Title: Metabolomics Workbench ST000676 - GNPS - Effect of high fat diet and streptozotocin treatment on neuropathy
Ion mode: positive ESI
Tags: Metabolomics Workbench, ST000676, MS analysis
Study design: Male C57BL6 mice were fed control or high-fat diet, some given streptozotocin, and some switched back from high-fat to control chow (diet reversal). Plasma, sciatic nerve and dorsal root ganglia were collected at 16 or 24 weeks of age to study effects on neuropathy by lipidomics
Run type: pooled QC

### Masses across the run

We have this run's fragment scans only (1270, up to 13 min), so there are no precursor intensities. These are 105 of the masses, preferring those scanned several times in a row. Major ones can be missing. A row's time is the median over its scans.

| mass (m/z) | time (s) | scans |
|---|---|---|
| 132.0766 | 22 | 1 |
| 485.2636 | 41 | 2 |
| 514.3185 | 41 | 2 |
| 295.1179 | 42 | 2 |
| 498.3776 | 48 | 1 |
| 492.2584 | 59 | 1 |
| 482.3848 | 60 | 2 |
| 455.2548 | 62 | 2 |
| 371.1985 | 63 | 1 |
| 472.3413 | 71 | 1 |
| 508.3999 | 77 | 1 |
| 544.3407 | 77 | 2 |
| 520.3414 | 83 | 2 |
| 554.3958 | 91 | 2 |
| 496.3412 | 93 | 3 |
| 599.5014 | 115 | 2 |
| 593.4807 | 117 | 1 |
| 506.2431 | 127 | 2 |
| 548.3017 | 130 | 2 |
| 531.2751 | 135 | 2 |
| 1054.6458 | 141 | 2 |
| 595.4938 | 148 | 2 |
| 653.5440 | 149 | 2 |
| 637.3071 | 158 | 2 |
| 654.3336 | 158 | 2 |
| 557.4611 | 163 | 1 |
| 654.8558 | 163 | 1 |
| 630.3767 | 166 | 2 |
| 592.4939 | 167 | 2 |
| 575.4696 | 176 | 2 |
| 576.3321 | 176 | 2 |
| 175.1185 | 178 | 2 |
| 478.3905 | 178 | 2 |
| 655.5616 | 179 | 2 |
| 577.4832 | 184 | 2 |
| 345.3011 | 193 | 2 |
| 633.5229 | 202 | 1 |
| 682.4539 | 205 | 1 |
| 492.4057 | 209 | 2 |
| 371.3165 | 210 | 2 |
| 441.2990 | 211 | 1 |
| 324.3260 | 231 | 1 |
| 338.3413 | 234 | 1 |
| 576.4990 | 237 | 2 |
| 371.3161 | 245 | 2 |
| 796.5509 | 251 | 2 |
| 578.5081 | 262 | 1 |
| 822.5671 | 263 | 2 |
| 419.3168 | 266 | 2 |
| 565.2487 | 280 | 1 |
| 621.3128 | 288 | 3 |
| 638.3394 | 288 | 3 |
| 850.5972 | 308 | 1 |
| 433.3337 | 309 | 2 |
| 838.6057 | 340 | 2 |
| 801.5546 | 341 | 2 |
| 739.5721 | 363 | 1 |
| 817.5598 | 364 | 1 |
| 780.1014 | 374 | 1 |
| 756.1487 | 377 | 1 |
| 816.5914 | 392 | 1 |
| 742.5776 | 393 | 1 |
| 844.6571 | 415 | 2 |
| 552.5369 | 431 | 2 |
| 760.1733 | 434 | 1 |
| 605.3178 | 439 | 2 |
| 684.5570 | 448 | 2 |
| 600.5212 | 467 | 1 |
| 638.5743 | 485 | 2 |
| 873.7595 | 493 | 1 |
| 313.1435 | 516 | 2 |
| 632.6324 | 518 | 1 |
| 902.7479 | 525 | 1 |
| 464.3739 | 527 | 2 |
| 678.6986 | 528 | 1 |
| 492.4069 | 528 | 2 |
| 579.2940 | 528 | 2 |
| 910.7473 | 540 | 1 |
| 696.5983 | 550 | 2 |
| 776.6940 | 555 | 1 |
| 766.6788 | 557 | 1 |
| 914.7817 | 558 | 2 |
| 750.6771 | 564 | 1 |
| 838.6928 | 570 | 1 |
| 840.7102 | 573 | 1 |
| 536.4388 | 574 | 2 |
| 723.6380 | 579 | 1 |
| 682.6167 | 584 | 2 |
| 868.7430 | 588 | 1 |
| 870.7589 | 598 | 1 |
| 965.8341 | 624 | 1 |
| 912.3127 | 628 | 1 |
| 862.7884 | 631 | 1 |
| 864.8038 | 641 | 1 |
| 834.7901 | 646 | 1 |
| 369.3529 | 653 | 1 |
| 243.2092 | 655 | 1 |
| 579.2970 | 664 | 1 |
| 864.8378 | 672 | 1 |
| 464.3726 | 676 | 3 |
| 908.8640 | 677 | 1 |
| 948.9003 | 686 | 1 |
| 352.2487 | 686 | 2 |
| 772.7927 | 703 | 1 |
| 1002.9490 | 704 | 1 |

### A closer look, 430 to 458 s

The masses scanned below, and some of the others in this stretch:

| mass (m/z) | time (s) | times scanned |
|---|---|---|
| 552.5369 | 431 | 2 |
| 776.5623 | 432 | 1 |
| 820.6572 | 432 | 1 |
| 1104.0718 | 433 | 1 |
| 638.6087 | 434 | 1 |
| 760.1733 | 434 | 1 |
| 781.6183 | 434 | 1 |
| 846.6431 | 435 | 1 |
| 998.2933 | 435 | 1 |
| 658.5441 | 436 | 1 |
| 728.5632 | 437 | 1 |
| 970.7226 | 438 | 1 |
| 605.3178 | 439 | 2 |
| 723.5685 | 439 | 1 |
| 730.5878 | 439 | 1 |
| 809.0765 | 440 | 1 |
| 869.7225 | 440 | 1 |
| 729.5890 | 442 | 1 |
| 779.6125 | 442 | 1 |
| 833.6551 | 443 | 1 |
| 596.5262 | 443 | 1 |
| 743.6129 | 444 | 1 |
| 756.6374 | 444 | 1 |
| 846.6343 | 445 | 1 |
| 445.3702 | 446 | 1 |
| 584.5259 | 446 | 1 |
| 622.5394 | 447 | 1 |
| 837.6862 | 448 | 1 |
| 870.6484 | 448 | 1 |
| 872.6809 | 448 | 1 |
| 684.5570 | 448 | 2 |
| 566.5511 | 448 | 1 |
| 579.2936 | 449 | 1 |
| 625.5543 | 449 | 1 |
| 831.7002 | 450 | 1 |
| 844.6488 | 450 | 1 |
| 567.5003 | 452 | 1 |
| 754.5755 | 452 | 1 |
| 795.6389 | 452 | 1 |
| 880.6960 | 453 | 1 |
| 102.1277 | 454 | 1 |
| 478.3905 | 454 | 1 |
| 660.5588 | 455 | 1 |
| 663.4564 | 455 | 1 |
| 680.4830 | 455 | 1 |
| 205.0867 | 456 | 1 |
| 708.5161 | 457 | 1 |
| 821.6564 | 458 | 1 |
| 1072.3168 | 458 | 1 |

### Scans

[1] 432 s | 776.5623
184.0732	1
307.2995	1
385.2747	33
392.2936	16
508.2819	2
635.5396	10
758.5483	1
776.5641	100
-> A weak lead: PE O-40:7, C45H78NO7P, [M+H]+.
Peak formulas, by exact mass: 776.5641 C45H79NO7P+ precursor | 758.5483 C45H77NO6P+ | 635.5396 C43H71O3+ | 508.2819 C27H43NO6P+ | 385.2747 C25H37O3+ | 184.0732 C5H15NO4P+

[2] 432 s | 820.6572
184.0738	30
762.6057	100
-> Tentative composition C47H92NNaO6P+. Another ion of the same compound would help confirm this.

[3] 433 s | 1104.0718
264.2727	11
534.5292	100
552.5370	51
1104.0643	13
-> Tentative composition C70H139N2O6+. Much of the strong signal is not assigned to this ion.

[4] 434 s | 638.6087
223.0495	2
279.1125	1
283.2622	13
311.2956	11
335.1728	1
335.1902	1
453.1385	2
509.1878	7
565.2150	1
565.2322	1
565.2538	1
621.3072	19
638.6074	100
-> Composition C40H80NO4+; not identified further. This scan alone may not settle the call.

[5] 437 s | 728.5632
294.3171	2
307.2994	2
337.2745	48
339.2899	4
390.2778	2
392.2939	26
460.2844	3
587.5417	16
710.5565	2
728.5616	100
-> A weak lead: PE O-36:3, C41H78NO7P, [M+H]+.
Peak formulas, by exact mass: 728.5616 C41H79NO7P+ precursor | 587.5417 C39H71O3+ | 460.2844 C23H43NO6P+ | 339.2899 C21H39O3+ | 337.2745 C21H37O3+ | 307.2994 C21H39O+ | 294.3171 C20H40N+

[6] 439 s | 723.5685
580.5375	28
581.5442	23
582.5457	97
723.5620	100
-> Tentative composition C38H80N2O8P+. Another ion of the same compound would help confirm this.
Peak formulas, by exact mass: 723.5620 C38H80N2O8P+ precursor | 582.5457 C36H72NO4+

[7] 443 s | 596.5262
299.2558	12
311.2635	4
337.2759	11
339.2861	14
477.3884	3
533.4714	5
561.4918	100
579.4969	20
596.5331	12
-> Composition C36H70NO5+; not identified further. This scan alone may not settle the call.

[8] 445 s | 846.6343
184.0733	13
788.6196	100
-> Tentative composition C48H90NNaO7P+. This scan alone may not settle the call. Much of the strong signal is not assigned to this ion.

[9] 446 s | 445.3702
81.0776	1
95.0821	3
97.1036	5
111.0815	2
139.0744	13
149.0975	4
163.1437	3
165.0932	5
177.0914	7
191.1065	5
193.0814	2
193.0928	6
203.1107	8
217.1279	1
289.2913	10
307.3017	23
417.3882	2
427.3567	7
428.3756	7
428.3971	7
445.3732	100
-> Mass differences fit H2O to 427.3567. Fragments with one fitting formula: 163.1437 C7H19N2O2+. Formula: undetermined. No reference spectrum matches.

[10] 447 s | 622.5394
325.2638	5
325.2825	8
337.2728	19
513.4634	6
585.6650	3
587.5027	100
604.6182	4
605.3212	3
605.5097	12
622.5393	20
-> Tentative composition C38H72NO5+.
Peak formulas, by exact mass: 622.5393 C38H72NO5+ precursor | 587.5027 C38H67O4+ | 337.2728 C21H37O3+

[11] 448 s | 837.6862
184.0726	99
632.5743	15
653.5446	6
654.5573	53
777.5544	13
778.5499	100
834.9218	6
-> Tentative composition C49H94N2O6P+.
Peak formulas, by exact mass: 654.5573 C39H77NO4P+ | 632.5743 C37H79NO4P+ | 184.0726 C5H15NO4P+

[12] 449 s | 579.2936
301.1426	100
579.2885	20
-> Tentative composition C32H44NaO8+.

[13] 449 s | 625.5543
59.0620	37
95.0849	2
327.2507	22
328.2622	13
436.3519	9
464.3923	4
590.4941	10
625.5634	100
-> Composition C37H73N2O5+; not identified further. Another ion of the same compound would help confirm this.

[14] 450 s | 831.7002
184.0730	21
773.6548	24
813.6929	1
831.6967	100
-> A weak lead: SM 42:1;O3, C47H95N2O7P, [M+H]+. This scan alone may not settle the call.
Peak formulas, by exact mass: 831.6967 C47H96N2O7P+ precursor | 773.6548 C44H90N2O6P+ | 184.0730 C5H15NO4P+

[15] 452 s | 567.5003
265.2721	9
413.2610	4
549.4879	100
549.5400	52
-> Tentative composition C35H67O5+.
Peak formulas, by exact mass: 549.4879 C35H65O4+

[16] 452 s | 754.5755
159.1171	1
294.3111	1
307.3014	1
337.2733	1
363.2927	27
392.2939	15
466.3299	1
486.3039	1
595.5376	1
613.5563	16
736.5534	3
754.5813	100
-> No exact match. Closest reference: PE O-38:5 ([M+H]+ 752.5589), shifted by +2.0157 (+H2). Ion C43H81NO7P+, neutral C43H80NO7P. The link is tentative.
Peak formulas, by exact mass: 754.5813 C43H81NO7P+ precursor | 466.3299 C23H49NO6P+ | 363.2927 C26H37N+• | 159.1171 C12H15+

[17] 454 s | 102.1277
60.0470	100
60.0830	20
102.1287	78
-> Tentative composition C6H16N+.

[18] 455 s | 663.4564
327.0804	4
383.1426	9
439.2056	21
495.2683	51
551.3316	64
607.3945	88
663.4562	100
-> Putatively Tris(2,4-di-tert-butylphenyl)phosphate (C42H63O4P, [M+H]+): O=P(Oc1ccc(C(C)(C)C)cc1C(C)(C)C)(Oc1ccc(C(C)(C)C)cc1C(C)(C)C)Oc1ccc(C(C)(C)C)cc1C(C)(C)C.
Peak formulas, by exact mass: 663.4562 C42H64O4P+ precursor | 607.3945 C38H56O4P+ | 551.3316 C34H48O4P+ | 495.2683 C30H40O4P+ | 439.2056 C26H32O4P+ | 383.1426 C22H24O4P+

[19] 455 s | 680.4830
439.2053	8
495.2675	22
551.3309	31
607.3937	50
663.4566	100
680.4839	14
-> Appears at about the same time as scan 18, and together they fit one molecule, C42H63O4P, as [M+H]+ there and [M+NH4]+ here. [M+NH4]+ of C42H63O4P; best candidate, uncertain: Tris(2,4-di-tert-butylphenyl)phosphate, CC(C)(C)c1ccc(OP(=O)(Oc2ccc(C(C)(C)C)cc2C(C)(C)C)Oc2ccc(C(C)(C)C)cc2C(C)(C)C)c(C(C)(C)C)c1. Class: Organic phosphoric acids and derivatives.
Chance of each structure for C42H63O4P [M+NH4]+: Tris(2,4-di-tert-butylphenyl)phosphate, CC(C)(C)c1ccc(OP(=O)(Oc2ccc(C(C)(C)C)cc2C(C)(C)C)Oc2ccc(C(C)(C)C)cc2C(C)(C)C)c(C(C)(C)C)c1: 0.61 | tris(3,5-ditert-butylphenyl) phosphate, CC(C)(C)c1cc(OP(=O)(Oc2cc(C(C)(C)C)cc(C(C)(C)C)c2)Oc2cc(C(C)(C)C)cc(C(C)(C)C)c2)cc(C(C)(C)C)c1: 0.04 | none of these: 0.35
Peak formulas, by exact mass: 680.4839 C42H67NO4P+ precursor | 663.4566 C42H64O4P+ | 607.3937 C38H56O4P+ | 551.3309 C34H48O4P+ | 495.2675 C30H40O4P+ | 439.2053 C26H32O4P+

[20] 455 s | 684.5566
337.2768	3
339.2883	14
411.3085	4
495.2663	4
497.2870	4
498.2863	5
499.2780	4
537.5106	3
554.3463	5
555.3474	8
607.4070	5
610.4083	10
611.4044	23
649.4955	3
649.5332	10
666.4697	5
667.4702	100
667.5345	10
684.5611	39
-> Composition C43H74NO5+; not identified further. Much of the strong signal is not assigned to this ion.

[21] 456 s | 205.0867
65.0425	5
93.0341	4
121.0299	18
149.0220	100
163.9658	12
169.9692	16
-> Tentative composition C12H13O3+. Possibly formed in the source.

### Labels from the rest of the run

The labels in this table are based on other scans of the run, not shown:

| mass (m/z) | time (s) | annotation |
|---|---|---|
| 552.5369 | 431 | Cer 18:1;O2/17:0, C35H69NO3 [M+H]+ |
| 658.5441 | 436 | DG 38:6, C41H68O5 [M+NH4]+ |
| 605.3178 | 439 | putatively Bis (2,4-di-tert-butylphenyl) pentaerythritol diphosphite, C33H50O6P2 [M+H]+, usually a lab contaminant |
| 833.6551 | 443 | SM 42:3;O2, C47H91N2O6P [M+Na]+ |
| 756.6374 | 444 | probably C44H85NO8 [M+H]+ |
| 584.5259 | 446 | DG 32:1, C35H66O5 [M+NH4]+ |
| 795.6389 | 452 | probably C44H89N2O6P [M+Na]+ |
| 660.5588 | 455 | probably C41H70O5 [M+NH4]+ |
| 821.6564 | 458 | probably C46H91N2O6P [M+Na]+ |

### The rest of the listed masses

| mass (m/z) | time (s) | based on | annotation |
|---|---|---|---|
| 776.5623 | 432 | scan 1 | tentatively PE O-40:7, C45H78NO7P [M+H]+ |
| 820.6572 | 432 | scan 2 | tentatively C47H92NNaO6P+ |
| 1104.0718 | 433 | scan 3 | tentatively C70H139N2O6+ (the spectrum may be mixed) |
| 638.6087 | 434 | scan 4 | probably C40H80NO4+ |
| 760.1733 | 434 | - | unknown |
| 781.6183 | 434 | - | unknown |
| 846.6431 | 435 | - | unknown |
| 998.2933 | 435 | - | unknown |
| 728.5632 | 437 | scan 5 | tentatively PE O-36:3, C41H78NO7P [M+H]+ |
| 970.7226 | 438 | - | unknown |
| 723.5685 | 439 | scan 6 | tentatively C38H80N2O8P+ |
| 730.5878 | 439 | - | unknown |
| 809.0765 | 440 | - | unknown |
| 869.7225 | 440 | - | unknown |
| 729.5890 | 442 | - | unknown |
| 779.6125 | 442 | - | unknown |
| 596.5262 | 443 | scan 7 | probably C36H70NO5+ |
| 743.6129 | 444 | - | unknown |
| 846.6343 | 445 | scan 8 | tentatively C48H90NNaO7P+ (the spectrum may be mixed) |
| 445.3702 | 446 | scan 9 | unknown |
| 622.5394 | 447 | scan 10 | tentatively C38H72NO5+ |
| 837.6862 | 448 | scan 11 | tentatively C49H94N2O6P+ |
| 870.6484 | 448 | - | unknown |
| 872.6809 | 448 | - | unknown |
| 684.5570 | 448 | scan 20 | probably C43H74NO5+ (the spectrum may be mixed) |
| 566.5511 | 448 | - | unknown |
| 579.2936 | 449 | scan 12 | tentatively C32H44NaO8+ |
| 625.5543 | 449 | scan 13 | probably C37H73N2O5+ |
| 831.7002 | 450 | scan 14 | tentatively SM 42:1;O3, C47H95N2O7P [M+H]+ |
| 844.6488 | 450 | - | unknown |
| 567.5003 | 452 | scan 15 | tentatively C35H67O5+ |
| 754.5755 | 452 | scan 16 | probably C43H80NO7P [M+H]+ |
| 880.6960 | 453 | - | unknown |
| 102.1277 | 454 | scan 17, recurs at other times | tentatively C6H16N+ (perhaps background, or a peak's tail) |
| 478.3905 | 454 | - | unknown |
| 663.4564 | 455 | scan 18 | putatively Tris(2,4-di-tert-butylphenyl)phosphate, C42H63O4P [M+H]+, usually a lab contaminant |
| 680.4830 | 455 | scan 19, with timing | probably [M+NH4]+ of the molecule that gives 663.4564 (putatively Tris(2,4-di-tert-butylphenyl)phosphate), usually a lab contaminant |
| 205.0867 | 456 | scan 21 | tentatively C12H13O3+ |
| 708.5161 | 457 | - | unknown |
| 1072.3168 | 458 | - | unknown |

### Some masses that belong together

- At 455 s, 2 masses probably come from one molecule, putatively Tris(2,4-di-tert-butylphenyl)phosphate (C42H63O4P), usually a lab contaminant: 663.4564 [M+H]+ and 680.4830 [M+NH4]+.